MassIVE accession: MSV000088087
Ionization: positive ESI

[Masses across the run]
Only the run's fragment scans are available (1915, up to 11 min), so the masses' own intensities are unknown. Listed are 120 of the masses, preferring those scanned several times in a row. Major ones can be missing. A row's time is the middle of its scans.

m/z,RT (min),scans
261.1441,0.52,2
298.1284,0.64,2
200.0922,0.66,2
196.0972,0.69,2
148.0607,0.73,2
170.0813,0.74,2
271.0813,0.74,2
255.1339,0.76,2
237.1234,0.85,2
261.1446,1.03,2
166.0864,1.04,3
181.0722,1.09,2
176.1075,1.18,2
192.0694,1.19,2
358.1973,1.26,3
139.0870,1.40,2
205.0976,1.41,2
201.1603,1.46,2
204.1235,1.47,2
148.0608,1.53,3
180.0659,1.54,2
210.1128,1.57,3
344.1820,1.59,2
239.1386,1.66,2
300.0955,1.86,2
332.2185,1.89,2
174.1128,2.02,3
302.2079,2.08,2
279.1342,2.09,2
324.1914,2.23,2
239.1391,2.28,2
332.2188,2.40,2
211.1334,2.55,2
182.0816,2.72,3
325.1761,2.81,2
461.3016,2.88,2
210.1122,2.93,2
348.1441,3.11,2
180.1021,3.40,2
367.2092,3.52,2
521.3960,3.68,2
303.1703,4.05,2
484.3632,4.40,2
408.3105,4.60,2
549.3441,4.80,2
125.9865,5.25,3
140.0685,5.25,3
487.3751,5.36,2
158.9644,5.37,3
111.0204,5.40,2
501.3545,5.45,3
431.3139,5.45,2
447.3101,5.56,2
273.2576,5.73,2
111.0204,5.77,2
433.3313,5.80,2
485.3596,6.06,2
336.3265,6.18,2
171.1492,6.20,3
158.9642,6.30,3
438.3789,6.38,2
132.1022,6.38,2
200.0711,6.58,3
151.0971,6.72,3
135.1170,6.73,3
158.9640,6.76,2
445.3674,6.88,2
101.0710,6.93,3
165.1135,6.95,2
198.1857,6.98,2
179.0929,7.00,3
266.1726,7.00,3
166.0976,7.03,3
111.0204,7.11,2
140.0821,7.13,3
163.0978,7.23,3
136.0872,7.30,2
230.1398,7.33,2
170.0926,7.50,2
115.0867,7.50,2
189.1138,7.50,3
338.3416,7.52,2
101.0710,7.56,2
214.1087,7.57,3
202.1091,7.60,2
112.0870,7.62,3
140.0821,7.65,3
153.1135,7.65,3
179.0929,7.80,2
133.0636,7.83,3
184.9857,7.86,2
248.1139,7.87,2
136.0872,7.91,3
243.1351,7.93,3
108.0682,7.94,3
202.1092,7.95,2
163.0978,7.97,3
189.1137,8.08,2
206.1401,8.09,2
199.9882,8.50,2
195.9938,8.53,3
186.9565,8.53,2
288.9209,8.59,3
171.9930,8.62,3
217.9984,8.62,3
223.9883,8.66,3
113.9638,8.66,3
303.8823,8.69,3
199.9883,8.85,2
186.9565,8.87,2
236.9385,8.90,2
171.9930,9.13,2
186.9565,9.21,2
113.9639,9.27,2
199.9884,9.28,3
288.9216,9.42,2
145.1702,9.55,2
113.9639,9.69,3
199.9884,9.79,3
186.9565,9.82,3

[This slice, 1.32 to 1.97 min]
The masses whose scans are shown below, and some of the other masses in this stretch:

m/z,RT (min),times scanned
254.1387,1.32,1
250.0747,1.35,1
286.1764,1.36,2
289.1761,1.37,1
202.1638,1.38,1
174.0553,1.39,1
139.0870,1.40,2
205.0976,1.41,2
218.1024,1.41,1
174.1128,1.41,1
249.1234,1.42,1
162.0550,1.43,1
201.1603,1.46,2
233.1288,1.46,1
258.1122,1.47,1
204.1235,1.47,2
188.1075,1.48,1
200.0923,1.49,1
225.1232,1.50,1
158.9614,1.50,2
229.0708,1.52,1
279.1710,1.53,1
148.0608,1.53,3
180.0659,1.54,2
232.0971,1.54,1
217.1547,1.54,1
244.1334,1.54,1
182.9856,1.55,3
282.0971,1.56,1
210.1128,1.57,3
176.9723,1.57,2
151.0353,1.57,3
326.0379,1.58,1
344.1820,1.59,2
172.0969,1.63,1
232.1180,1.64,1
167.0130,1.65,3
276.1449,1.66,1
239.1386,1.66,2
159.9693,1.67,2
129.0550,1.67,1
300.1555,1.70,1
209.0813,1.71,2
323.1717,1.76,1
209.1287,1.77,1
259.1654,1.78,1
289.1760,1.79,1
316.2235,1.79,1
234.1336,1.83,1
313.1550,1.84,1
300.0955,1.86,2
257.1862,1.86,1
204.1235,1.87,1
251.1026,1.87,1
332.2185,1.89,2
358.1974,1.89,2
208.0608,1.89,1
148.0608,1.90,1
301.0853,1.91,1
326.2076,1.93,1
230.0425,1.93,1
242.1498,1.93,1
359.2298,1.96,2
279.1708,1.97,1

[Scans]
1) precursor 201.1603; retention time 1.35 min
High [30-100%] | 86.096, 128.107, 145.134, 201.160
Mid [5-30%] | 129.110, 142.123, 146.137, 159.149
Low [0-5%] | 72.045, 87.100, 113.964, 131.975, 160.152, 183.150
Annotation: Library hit: CCC(=O)NCCCCCNC(C)=O; C10H20N2O2; [M+H]+.
Peak formulas, by exact mass: m/z 201.160 C10H21N2O2+ (precursor) | m/z 183.150 C10H19N2O+ (H2O lost) | m/z 159.149 C8H19N2O+ (C2H2O lost) | m/z 145.134 C7H17N2O+ (C3H4O lost) | m/z 142.123 C8H16NO+ (C2H5NO lost) | m/z 128.107 C7H14NO+ (C3H7NO lost) | m/z 86.096 C5H12N+ | m/z 72.045 C3H6NO+

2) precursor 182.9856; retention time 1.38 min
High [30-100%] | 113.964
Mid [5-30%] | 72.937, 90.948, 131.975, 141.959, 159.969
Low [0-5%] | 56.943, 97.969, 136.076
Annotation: Reads as inorganic or metal-containing ion.

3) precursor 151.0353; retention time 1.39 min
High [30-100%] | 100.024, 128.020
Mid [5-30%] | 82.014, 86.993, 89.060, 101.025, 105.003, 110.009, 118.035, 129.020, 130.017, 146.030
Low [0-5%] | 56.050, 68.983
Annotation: Reads as magnesium adduct ion (MgC5H7N2O2+).

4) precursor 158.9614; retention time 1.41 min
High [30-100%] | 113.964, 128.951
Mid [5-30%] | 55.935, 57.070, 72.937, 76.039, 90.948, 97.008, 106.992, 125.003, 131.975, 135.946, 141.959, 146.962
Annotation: Reads as salt cluster ion.

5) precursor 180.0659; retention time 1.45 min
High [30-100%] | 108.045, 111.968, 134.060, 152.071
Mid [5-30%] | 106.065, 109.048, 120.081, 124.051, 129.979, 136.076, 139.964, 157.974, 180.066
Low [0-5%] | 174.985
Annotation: Ion formula C9H10NO3+; adduct and structure open.
Chance of each structure: 2-[2-formyl-5-(hydroxymethyl)pyrrol-1-yl]propanoic acid, CC(C(=O)O)n1c(C=O)ccc1CO as [M+H-H2O]+ (in silico), p=9% | CC1C(=O)OCc2ccc(C=O)n21 as [M+H]+, p=8% | none of these, p=83%
Peak formulas, by exact mass: m/z 180.066 C9H10NO3+ (precursor) | m/z 152.071 C8H10NO2+ (CO lost) | m/z 136.076 C8H10NO+ (CO2 lost) | m/z 134.060 C8H8NO+ (CH2O2 lost) | m/z 108.045 C6H6NO+ (C3H4O2 lost) | m/z 106.065 C7H8N+ (C2H2O3 lost)

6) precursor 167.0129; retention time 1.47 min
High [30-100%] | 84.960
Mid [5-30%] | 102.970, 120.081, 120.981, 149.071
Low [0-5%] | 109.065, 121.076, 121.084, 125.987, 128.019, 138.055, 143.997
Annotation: Reads as calcium adduct ion (CaC5H7N2O2+).

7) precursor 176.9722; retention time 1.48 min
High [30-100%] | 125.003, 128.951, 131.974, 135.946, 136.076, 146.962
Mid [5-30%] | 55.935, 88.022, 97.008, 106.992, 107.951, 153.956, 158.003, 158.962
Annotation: Reads as inorganic or metal-containing ion.

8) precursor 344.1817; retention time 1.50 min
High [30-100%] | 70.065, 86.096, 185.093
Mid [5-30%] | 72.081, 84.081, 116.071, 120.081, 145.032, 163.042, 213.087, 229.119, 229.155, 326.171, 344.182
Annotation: Tentatively Asp-Pro-Ile, CCC(C)C(NC(=O)C1CCCN1C(=O)C(N)CC(=O)O)C(=O)O or a related isomer (C15H25N3O6, [M+H]+).
Chance of each structure for C15H25N3O6 [M+H]+: Asp-Pro-Ile, CCC(C)C(NC(=O)C1CCCN1C(=O)C(N)CC(=O)O)C(=O)O, p=24% | Asp-Pro-Leu, CC(C)CC(NC(=O)C1CCCN1C(=O)C(N)CC(=O)O)C(=O)O, p=16% | none of these, p=60%
Peak formulas, by exact mass: m/z 344.182 C15H26N3O6+ (precursor) | m/z 326.171 C15H24N3O5+ (H2O lost) | m/z 229.155 C11H21N2O3+ | m/z 229.119 C10H17N2O4+ | m/z 213.087 C9H13N2O4+ | m/z 185.093 C8H13N2O3+ | m/z 120.081 C8H10N+ | m/z 116.071 C5H10NO2+ | m/z 86.096 C5H12N+ | m/z 84.081 C5H10N+ | m/z 72.081 C4H10N+ | m/z 70.065 C4H8N+

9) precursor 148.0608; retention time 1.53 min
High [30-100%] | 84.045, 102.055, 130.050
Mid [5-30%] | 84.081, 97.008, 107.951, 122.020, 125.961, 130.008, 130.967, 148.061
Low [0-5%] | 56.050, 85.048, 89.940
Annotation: Best structure, with high confidence: glutamic acid, NC(CCC(=O)O)C(=O)O (C5H9NO4, [M+H]+). Class: Carboxylic acids and derivatives.
Chance of each structure for C5H9NO4 [M+H]+: glutamic acid, NC(CCC(=O)O)C(=O)O, p=90% | none of these, p=10%
Peak formulas, by exact mass: m/z 148.061 C5H10NO4+ (precursor) | m/z 130.050 C5H8NO3+ (H2O lost) | m/z 102.055 C4H8NO2+ (CH2O2 lost) | m/z 84.045 C4H6NO+ (CH2O2 + H2O lost) | m/z 56.050 C3H6N+ (C2H4O4 lost)

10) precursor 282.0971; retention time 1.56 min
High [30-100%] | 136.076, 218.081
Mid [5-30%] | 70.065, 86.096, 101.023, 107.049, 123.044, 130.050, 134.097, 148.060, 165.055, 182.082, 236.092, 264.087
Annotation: Likely O=C(O)CCC(=O)NC(Cc1ccc(O)cc1)C(=O)O (C13H15NO6, [M+H]+). Class: Carboxylic acids and derivatives.
Chance of each structure for C13H15NO6 [M+H]+: O=C(O)CCC(=O)NC(Cc1ccc(O)cc1)C(=O)O, p=71% | none of these, p=29%
Peak formulas, by exact mass: m/z 264.087 C13H14NO5+ (H2O lost) | m/z 236.092 C12H14NO4+ (CH2O2 lost) | m/z 218.081 C12H12NO3+ (CH2O2 + H2O lost) | m/z 182.082 C9H12NO3+ | m/z 165.055 C9H9O3+ | m/z 148.060 C5H10NO4+ | m/z 136.076 C8H10NO+ tyrosine immonium | m/z 134.097 C9H12N+ | m/z 130.050 C5H8NO3+ | m/z 123.044 C7H7O2+ | m/z 107.049 C7H7O+ hydroxybenzyl | m/z 101.023 C4H5O3+ | m/z 86.096 C5H12N+ | m/z 70.065 C4H8N+

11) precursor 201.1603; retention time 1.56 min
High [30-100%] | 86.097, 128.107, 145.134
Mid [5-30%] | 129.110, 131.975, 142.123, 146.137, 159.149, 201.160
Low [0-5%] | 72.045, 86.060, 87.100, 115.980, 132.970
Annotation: C10H20N2O2, [M+H]+, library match (level 2). SMILES CCC(=O)NCCCCCNC(C)=O.
Peak formulas, by exact mass: m/z 201.160 C10H21N2O2+ (precursor) | m/z 159.149 C8H19N2O+ (C2H2O lost) | m/z 145.134 C7H17N2O+ (C3H4O lost) | m/z 142.123 C8H16NO+ (C2H5NO lost) | m/z 128.107 C7H14NO+ (C3H7NO lost) | m/z 86.097 C5H12N+ | m/z 86.060 C4H8NO+ | m/z 72.045 C3H6NO+

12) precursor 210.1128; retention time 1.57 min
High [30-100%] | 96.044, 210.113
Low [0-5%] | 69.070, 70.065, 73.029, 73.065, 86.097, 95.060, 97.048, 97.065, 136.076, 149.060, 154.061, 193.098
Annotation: Ion formula probably C11H16NO3+.
Chance of each structure for C11H15NO3 [M+H]+: 6-(4-oxo-1-pyridinyl)hexanoic acid, O=C(O)CCCCCn1ccc(=O)cc1, p=11% | 6-pyridin-3-yloxyhexanoic acid, O=C(O)CCCCCOc1cccnc1, p=5% | none of these, p=84%
Peak formulas, by exact mass: m/z 210.113 C11H16NO3+ (precursor) | m/z 149.060 C9H9O2+ (C2H7NO lost) | m/z 96.044 C5H6NO+ | m/z 73.065 C4H9O+ | m/z 73.029 C3H5O2+ | m/z 70.065 C4H8N+ | m/z 69.070 C5H9+

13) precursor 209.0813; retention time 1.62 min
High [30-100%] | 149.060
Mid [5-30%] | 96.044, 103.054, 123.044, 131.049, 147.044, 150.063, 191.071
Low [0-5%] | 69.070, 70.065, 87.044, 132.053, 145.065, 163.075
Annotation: Ion formula C11H13O4+; adduct and structure open.
Peak formulas, by exact mass: m/z 191.071 C11H11O3+ (H2O lost) | m/z 149.060 C9H9O2+ (C2H4O2 lost) | m/z 147.044 C9H7O2+ (C2H6O2 lost) | m/z 131.049 C9H7O+ (C2H6O3 lost) | m/z 123.044 C7H7O2+ (C4H6O2 lost) | m/z 103.054 C8H7+

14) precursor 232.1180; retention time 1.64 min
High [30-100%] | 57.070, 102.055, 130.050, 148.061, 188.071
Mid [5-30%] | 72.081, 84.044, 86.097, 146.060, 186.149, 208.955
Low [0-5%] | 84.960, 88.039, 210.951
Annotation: Ion C10H18NO5+, likely [M+H]+ of C10H17NO5; structure open. Class: Carboxylic acids and derivatives.
Chance of each structure for C10H17NO5 [M+H]+: CC(C)CC(=O)NC(CCC(=O)O)C(=O)O, p=15% | 2-(2-methylbutanoylamino)pentanedioic acid, CCC(C)C(=O)NC(CCC(=O)O)C(=O)O, p=4% | none of these, p=81%
Peak formulas, by exact mass: m/z 148.061 C5H10NO4+ (C5H8O lost) | m/z 146.060 C9H8NO+ | m/z 130.050 C5H8NO3+ | m/z 102.055 C4H8NO2+ | m/z 86.097 C5H12N+ | m/z 84.044 C4H6NO+ | m/z 72.081 C4H10N+ | m/z 57.070 C4H9+

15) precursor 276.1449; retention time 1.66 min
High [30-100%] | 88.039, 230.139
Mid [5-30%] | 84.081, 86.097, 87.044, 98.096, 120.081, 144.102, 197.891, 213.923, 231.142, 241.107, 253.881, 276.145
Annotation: Ion C12H22NO6+, likely [M+H]+ of C12H21NO6; structure open.
Peak formulas, by exact mass: m/z 276.145 C12H22NO6+ (precursor) | m/z 241.107 C12H17O5+ (H2O + NH3 lost) | m/z 230.139 C11H20NO4+ (CH2O2 lost) | m/z 144.102 C7H14NO2+ | m/z 120.081 C8H10N+ | m/z 98.096 C6H12N+ | m/z 88.039 C3H6NO2+ | m/z 87.044 C4H7O2+ | m/z 86.097 C5H12N+ | m/z 84.081 C5H10N+

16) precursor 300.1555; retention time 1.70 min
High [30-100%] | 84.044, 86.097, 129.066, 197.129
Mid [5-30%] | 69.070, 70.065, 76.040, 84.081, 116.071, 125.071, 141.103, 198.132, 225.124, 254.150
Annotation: Ion C13H22N3O5+, likely [M+H]+ of C13H21N3O5; structure open.
Peak formulas, by exact mass: m/z 254.150 C12H20N3O3+ (CH2O2 lost) | m/z 225.124 C11H17N2O3+ (C2H5NO2 lost) | m/z 197.129 C10H17N2O2+ | m/z 141.103 C7H13N2O+ | m/z 129.066 C5H9N2O2+ | m/z 125.071 C6H9N2O+ | m/z 116.071 C5H10NO2+ | m/z 86.097 C5H12N+ | m/z 84.081 C5H10N+ | m/z 84.044 C4H6NO+ | m/z 76.040 C2H6NO2+ | m/z 70.065 C4H8N+ | m/z 69.070 C5H9+

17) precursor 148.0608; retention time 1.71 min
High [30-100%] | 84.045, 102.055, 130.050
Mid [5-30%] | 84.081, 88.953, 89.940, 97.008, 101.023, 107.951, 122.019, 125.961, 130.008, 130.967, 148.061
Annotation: Likely glutamic acid, NC(CCC(=O)O)C(=O)O or a close isomer (C5H9NO4, [M+H]+). Class: Carboxylic acids and derivatives.
Chance of each structure for C5H9NO4 [M+H]+: glutamic acid, NC(CCC(=O)O)C(=O)O, p=44% | none of these, p=56%
Peak formulas, by exact mass: m/z 148.061 C5H10NO4+ (precursor) | m/z 130.050 C5H8NO3+ (H2O lost) | m/z 102.055 C4H8NO2+ (CH2O2 lost) | m/z 101.023 C4H5O3+ (CH5NO lost) | m/z 84.045 C4H6NO+ (CH2O2 + H2O lost)

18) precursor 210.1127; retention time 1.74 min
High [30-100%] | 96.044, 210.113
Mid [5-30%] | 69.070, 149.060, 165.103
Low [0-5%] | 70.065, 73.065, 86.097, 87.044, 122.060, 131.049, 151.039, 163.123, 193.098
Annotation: Ion formula C11H16NO3+; adduct and structure open.
Peak formulas, by exact mass: m/z 210.113 C11H16NO3+ (precursor) | m/z 151.039 C8H7O3+ (C3H9N lost) | m/z 149.060 C9H9O2+ (C2H7NO lost) | m/z 131.049 C9H7O+ | m/z 122.060 C7H8NO+ (C4H8O2 lost) | m/z 96.044 C5H6NO+ | m/z 87.044 C4H7O2+ | m/z 86.097 C5H12N+ | m/z 73.065 C4H9O+ | m/z 70.065 C4H8N+ | m/z 69.070 C5H9+

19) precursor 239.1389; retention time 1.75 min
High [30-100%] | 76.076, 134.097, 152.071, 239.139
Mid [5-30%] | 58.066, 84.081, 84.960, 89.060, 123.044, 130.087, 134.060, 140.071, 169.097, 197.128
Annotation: Ion formula C12H19N2O3+; adduct and structure open.
Chance of each structure for C12H18N2O3 [M+H]+: CC(=O)NC(CCCCn1cccc1)C(=O)O (in silico), p=13% | CCCC(=O)NCc1c(O)c(=O)cc(C)n1C, p=5% | none of these, p=82%
Peak formulas, by exact mass: m/z 239.139 C12H19N2O3+ (precursor) | m/z 197.128 C10H17N2O2+ (C2H2O lost) | m/z 169.097 C8H13N2O2+ (C4H6O lost) | m/z 152.071 C8H10NO2+ (C4H9NO lost) | m/z 140.071 C7H10NO2+ (C5H9NO lost) | m/z 134.097 C9H12N+ | m/z 134.060 C8H8NO+ | m/z 130.087 C6H12NO2+ | m/z 123.044 C7H7O2+ | m/z 84.081 C5H10N+ | m/z 76.076 C3H10NO+ | m/z 58.066 C3H8N+

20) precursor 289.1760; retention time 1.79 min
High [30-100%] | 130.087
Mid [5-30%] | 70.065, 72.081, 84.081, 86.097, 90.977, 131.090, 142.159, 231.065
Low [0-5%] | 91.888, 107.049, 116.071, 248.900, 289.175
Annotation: Ion C13H25N2O5+, likely [M+H]+ of C13H24N2O5; structure open. Class: Carboxylic acids and derivatives.
Peak formulas, by exact mass: m/z 289.175 C13H25N2O5+ (precursor) | m/z 142.159 C9H20N+ | m/z 130.087 C6H12NO2+ | m/z 116.071 C5H10NO2+ | m/z 107.049 C7H7O+ | m/z 86.097 C5H12N+ | m/z 84.081 C5H10N+ | m/z 72.081 C4H10N+ | m/z 70.065 C4H8N+

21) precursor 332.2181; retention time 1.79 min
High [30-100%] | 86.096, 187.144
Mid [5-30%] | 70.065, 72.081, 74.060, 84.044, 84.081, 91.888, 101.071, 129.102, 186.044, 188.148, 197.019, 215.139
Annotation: Ion C15H30N3O5+, likely [M+H]+ of C15H29N3O5; structure open.
Chance of each structure for C15H29N3O5 [M+H]+: Thr-Leu-Val, CC(C)CC(NC(=O)C(N)C(C)O)C(=O)NC(C(=O)O)C(C)C, p=16% | Thr-Ile-Val, CCC(C)C(NC(=O)C(N)C(C)O)C(=O)NC(C(=O)O)C(C)C, p=11% | none of these, p=73%
Peak formulas, by exact mass: m/z 215.139 C10H19N2O3+ | m/z 187.144 C9H19N2O2+ | m/z 129.102 C6H13N2O+ | m/z 101.071 C4H9N2O+ | m/z 86.096 C5H12N+ | m/z 84.081 C5H10N+ | m/z 84.044 C4H6NO+ | m/z 74.060 C3H8NO+ | m/z 72.081 C4H10N+ | m/z 70.065 C4H8N+

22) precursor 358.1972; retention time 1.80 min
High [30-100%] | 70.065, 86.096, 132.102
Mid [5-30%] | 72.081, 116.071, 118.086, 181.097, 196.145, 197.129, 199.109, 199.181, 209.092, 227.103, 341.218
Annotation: Ion C16H28N3O6+, likely [M+H]+ of C16H27N3O6; structure open. Class: Carboxylic acids and derivatives.
Chance of each structure for C16H27N3O6 [M+H]+: Glu-Leu-Pro, CC(C)CC(NC(=O)C(N)CCC(=O)O)C(=O)N1CCCC1C(=O)O, p=6% | Glu-Ile-Pro, CCC(C)C(NC(=O)C(N)CCC(=O)O)C(=O)N1CCCC1C(=O)O, p=4% | none of these, p=90%
Peak formulas, by exact mass: m/z 227.103 C10H15N2O4+ | m/z 209.092 C10H13N2O3+ | m/z 199.181 C11H23N2O+ | m/z 199.109 C9H15N2O3+ | m/z 197.129 C10H17N2O2+ | m/z 196.145 C10H18N3O+ | m/z 181.097 C9H13N2O2+ | m/z 132.102 C6H14NO2+ | m/z 118.086 C5H12NO2+ | m/z 116.071 C5H10NO2+ | m/z 86.096 C5H12N+ | m/z 72.081 C4H10N+ | m/z 70.065 C4H8N+

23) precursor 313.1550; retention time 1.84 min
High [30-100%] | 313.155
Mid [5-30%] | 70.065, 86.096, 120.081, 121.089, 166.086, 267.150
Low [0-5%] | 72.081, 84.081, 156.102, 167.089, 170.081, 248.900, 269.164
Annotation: Ion C18H21N2O3+, likely [M+H]+ of C18H20N2O3; structure open.
Chance of each structure for C18H20N2O3 [M+H]+: Phe-Phe, NC(Cc1ccccc1)C(=O)NC(Cc1ccccc1)C(=O)O, p=14% | none of these, p=86%
Peak formulas, by exact mass: m/z 313.155 C18H21N2O3+ (precursor) | m/z 269.164 C17H21N2O+ (CO2 lost) | m/z 267.150 C17H19N2O+ (CH2O2 lost) | m/z 170.081 C8H12NO3+ | m/z 166.086 C9H12NO2+ | m/z 156.102 C8H14NO2+ | m/z 121.089 C8H11N+• | m/z 120.081 C8H10N+ | m/z 86.096 C5H12N+ | m/z 84.081 C5H10N+ | m/z 72.081 C4H10N+ | m/z 70.065 C4H8N+

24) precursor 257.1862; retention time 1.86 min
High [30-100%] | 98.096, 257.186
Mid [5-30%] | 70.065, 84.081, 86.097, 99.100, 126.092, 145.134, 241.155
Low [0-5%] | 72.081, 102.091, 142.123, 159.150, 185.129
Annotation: Ion C13H25N2O3+, likely [M+H]+ of C13H24N2O3; structure open. Class: Carboxylic acids and derivatives.
Peak formulas, by exact mass: m/z 257.186 C13H25N2O3+ (precursor) | m/z 241.155 C12H21N2O3+ (CH4 lost) | m/z 185.129 C9H17N2O2+ (C4H8O lost) | m/z 145.134 C7H17N2O+ | m/z 142.123 C8H16NO+ | m/z 126.092 C7H12NO+ | m/z 102.091 C5H12NO+ | m/z 98.096 C6H12N+ | m/z 86.097 C5H12N+ | m/z 84.081 C5H10N+ | m/z 72.081 C4H10N+ | m/z 70.065 C4H8N+

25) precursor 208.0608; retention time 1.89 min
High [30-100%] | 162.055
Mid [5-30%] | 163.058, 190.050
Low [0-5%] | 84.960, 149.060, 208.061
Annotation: Ion C10H10NO4+, likely [M+H]+ of C10H9NO4; structure open.
Peak formulas, by exact mass: m/z 208.061 C10H10NO4+ (precursor) | m/z 190.050 C10H8NO3+ (H2O lost) | m/z 162.055 C9H8NO2+ (CH2O2 lost)

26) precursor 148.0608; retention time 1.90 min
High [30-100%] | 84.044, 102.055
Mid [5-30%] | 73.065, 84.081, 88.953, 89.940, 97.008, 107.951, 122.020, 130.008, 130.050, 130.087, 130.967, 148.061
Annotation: Best structure, with high confidence: glutamic acid, NC(CCC(=O)O)C(=O)O (C5H9NO4, [M+H]+). Class: Carboxylic acids and derivatives.
Chance of each structure for C5H9NO4 [M+H]+: glutamic acid, NC(CCC(=O)O)C(=O)O, p=91% | none of these, p=9%
Peak formulas, by exact mass: m/z 148.061 C5H10NO4+ (precursor) | m/z 130.050 C5H8NO3+ (H2O lost) | m/z 102.055 C4H8NO2+ (CH2O2 lost) | m/z 84.044 C4H6NO+ (CH2O2 + H2O lost) | m/z 73.065 C4H9O+ (CHNO3 lost)

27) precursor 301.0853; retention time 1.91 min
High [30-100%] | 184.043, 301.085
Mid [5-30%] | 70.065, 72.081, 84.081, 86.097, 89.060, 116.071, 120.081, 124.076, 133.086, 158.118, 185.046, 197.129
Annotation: Formula only (level 4): C12H16N2O5S, [M+H]+.
Peak formulas, by exact mass: m/z 301.085 C12H17N2O5S+ (precursor) | m/z 197.129 C10H17N2O2+ | m/z 184.043 C8H10NO2S+ | m/z 133.086 C6H13O3+ | m/z 124.076 C7H10NO+ | m/z 120.081 C8H10N+ | m/z 116.071 C5H10NO2+ | m/z 89.060 C4H9O2+ | m/z 86.097 C5H12N+ | m/z 84.081 C5H10N+ | m/z 72.081 C4H10N+ | m/z 70.065 C4H8N+

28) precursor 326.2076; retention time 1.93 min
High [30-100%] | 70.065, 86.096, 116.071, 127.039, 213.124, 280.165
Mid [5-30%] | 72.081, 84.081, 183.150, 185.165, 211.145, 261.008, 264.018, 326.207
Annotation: Ion C16H28N3O4+, likely [M+H]+ of C16H27N3O4; structure open.
Chance of each structure for C16H27N3O4 [M+H]+: Ile-Pro-Pro, CCC(C)C(N)C(=O)N1CCCC1C(=O)N1CCCC1C(=O)O, p=10% | Leu-Pro-Pro, CC(C)CC(N)C(=O)N1CCCC1C(=O)N1CCCC1C(=O)O, p=5% | Pro-Ile-Pro, CCC(C)C(NC(=O)C1CCCN1)C(=O)N1CCCC1C(=O)O, p=4% | none of these, p=81%
Peak formulas, by exact mass: m/z 326.207 C16H28N3O4+ (precursor) | m/z 280.165 C14H22N3O3+ (C2H6O lost) | m/z 213.124 C10H17N2O3+ | m/z 211.145 C11H19N2O2+ | m/z 185.165 C10H21N2O+ | m/z 183.150 C10H19N2O+ | m/z 127.039 C6H7O3+ | m/z 116.071 C5H10NO2+ | m/z 86.096 C5H12N+ | m/z 84.081 C5H10N+ | m/z 72.081 C4H10N+ | m/z 70.065 C4H8N+

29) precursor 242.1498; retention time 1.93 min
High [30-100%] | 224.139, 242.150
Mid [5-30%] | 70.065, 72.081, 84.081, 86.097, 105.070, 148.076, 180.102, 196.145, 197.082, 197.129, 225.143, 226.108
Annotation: Ion formula C11H20N3O3+; adduct and structure open.
Peak formulas, by exact mass: m/z 242.150 C11H20N3O3+ (precursor) | m/z 224.139 C11H18N3O2+ (H2O lost) | m/z 197.129 C10H17N2O2+ (CH3NO lost) | m/z 196.145 C10H18N3O+ (CH2O2 lost) | m/z 180.102 C10H14NO2+ (CH6N2O lost) | m/z 148.076 C9H10NO+ | m/z 105.070 C8H9+ | m/z 86.097 C5H12N+ | m/z 84.081 C5H10N+ | m/z 72.081 C4H10N+ | m/z 70.065 C4H8N+

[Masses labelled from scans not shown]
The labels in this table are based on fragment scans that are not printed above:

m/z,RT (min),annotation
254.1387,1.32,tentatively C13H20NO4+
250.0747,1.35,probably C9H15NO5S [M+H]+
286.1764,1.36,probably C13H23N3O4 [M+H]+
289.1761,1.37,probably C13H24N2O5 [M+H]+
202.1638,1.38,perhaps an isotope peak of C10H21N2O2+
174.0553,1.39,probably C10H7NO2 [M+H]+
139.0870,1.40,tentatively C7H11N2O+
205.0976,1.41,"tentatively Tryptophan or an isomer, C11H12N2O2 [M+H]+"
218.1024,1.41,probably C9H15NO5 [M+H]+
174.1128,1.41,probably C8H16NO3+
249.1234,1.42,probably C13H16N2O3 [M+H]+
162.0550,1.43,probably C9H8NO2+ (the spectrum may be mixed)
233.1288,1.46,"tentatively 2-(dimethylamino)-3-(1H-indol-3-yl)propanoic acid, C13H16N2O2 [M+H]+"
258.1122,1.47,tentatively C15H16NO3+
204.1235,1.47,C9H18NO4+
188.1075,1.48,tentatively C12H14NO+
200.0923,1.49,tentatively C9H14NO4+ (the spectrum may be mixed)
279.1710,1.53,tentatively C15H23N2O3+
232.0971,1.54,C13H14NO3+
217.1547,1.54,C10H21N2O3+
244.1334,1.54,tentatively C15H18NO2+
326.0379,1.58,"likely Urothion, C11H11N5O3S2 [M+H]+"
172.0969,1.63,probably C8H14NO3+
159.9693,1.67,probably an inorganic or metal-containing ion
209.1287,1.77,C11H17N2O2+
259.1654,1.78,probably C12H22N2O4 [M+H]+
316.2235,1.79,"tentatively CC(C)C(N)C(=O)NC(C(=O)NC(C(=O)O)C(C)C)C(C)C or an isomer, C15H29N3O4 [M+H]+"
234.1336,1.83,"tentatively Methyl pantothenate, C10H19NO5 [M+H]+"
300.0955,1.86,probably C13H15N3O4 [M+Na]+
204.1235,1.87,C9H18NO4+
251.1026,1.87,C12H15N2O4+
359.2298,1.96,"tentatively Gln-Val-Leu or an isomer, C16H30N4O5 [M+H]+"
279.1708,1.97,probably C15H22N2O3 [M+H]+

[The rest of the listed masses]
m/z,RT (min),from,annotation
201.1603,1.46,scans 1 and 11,"putatively CCC(=O)NCCCCCNC(C)=O, C10H20N2O2 [M+H]+"
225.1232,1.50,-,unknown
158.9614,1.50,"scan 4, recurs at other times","probably a salt cluster ion (perhaps background, or a peak's tail)"
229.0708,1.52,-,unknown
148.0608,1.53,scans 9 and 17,"glutamic acid, C5H9NO4 [M+H]+"
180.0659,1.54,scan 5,C9H10NO3+
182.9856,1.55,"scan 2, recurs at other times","probably an inorganic or metal-containing ion (perhaps background, or a peak's tail)"
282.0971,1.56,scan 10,"likely O=C(O)CCC(=O)NC(Cc1ccc(O)cc1)C(=O)O, C13H15NO6 [M+H]+"
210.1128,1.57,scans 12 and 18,tentatively C11H16NO3+
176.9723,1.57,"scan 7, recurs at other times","probably an inorganic or metal-containing ion (perhaps background, or a peak's tail)"
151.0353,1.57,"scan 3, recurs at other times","probably a magnesium adduct ion (perhaps background, or a peak's tail)"
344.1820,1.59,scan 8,"tentatively Asp-Pro-Ile or an isomer, C15H25N3O6 [M+H]+"
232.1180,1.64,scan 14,probably C10H17NO5 [M+H]+
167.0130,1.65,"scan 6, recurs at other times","probably a calcium adduct ion (perhaps background, or a peak's tail)"
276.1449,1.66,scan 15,probably C12H21NO6 [M+H]+
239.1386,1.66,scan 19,C12H19N2O3+
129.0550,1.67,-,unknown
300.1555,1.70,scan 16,probably C13H21N3O5 [M+H]+
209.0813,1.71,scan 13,C11H13O4+
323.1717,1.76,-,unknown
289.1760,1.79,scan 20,probably C13H24N2O5 [M+H]+
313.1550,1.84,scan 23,probably C18H20N2O3 [M+H]+
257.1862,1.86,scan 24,probably C13H24N2O3 [M+H]+
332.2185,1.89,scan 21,probably C15H29N3O5 [M+H]+
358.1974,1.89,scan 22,probably C16H27N3O6 [M+H]+
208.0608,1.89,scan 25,probably C10H9NO4 [M+H]+
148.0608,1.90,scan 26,"glutamic acid, C5H9NO4 [M+H]+"
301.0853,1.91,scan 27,probably C12H16N2O5S [M+H]+
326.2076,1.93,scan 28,probably C16H27N3O4 [M+H]+
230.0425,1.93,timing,probably [M+Na]+ of the molecule that gives 208.0608 (C10H9NO4)
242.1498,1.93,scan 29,C11H20N3O3+

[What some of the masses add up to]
- At 1.89 min, 2 masses probably come from one molecule, C10H9NO4: 208.0608 [M+H]+ and 230.0425 [M+Na]+.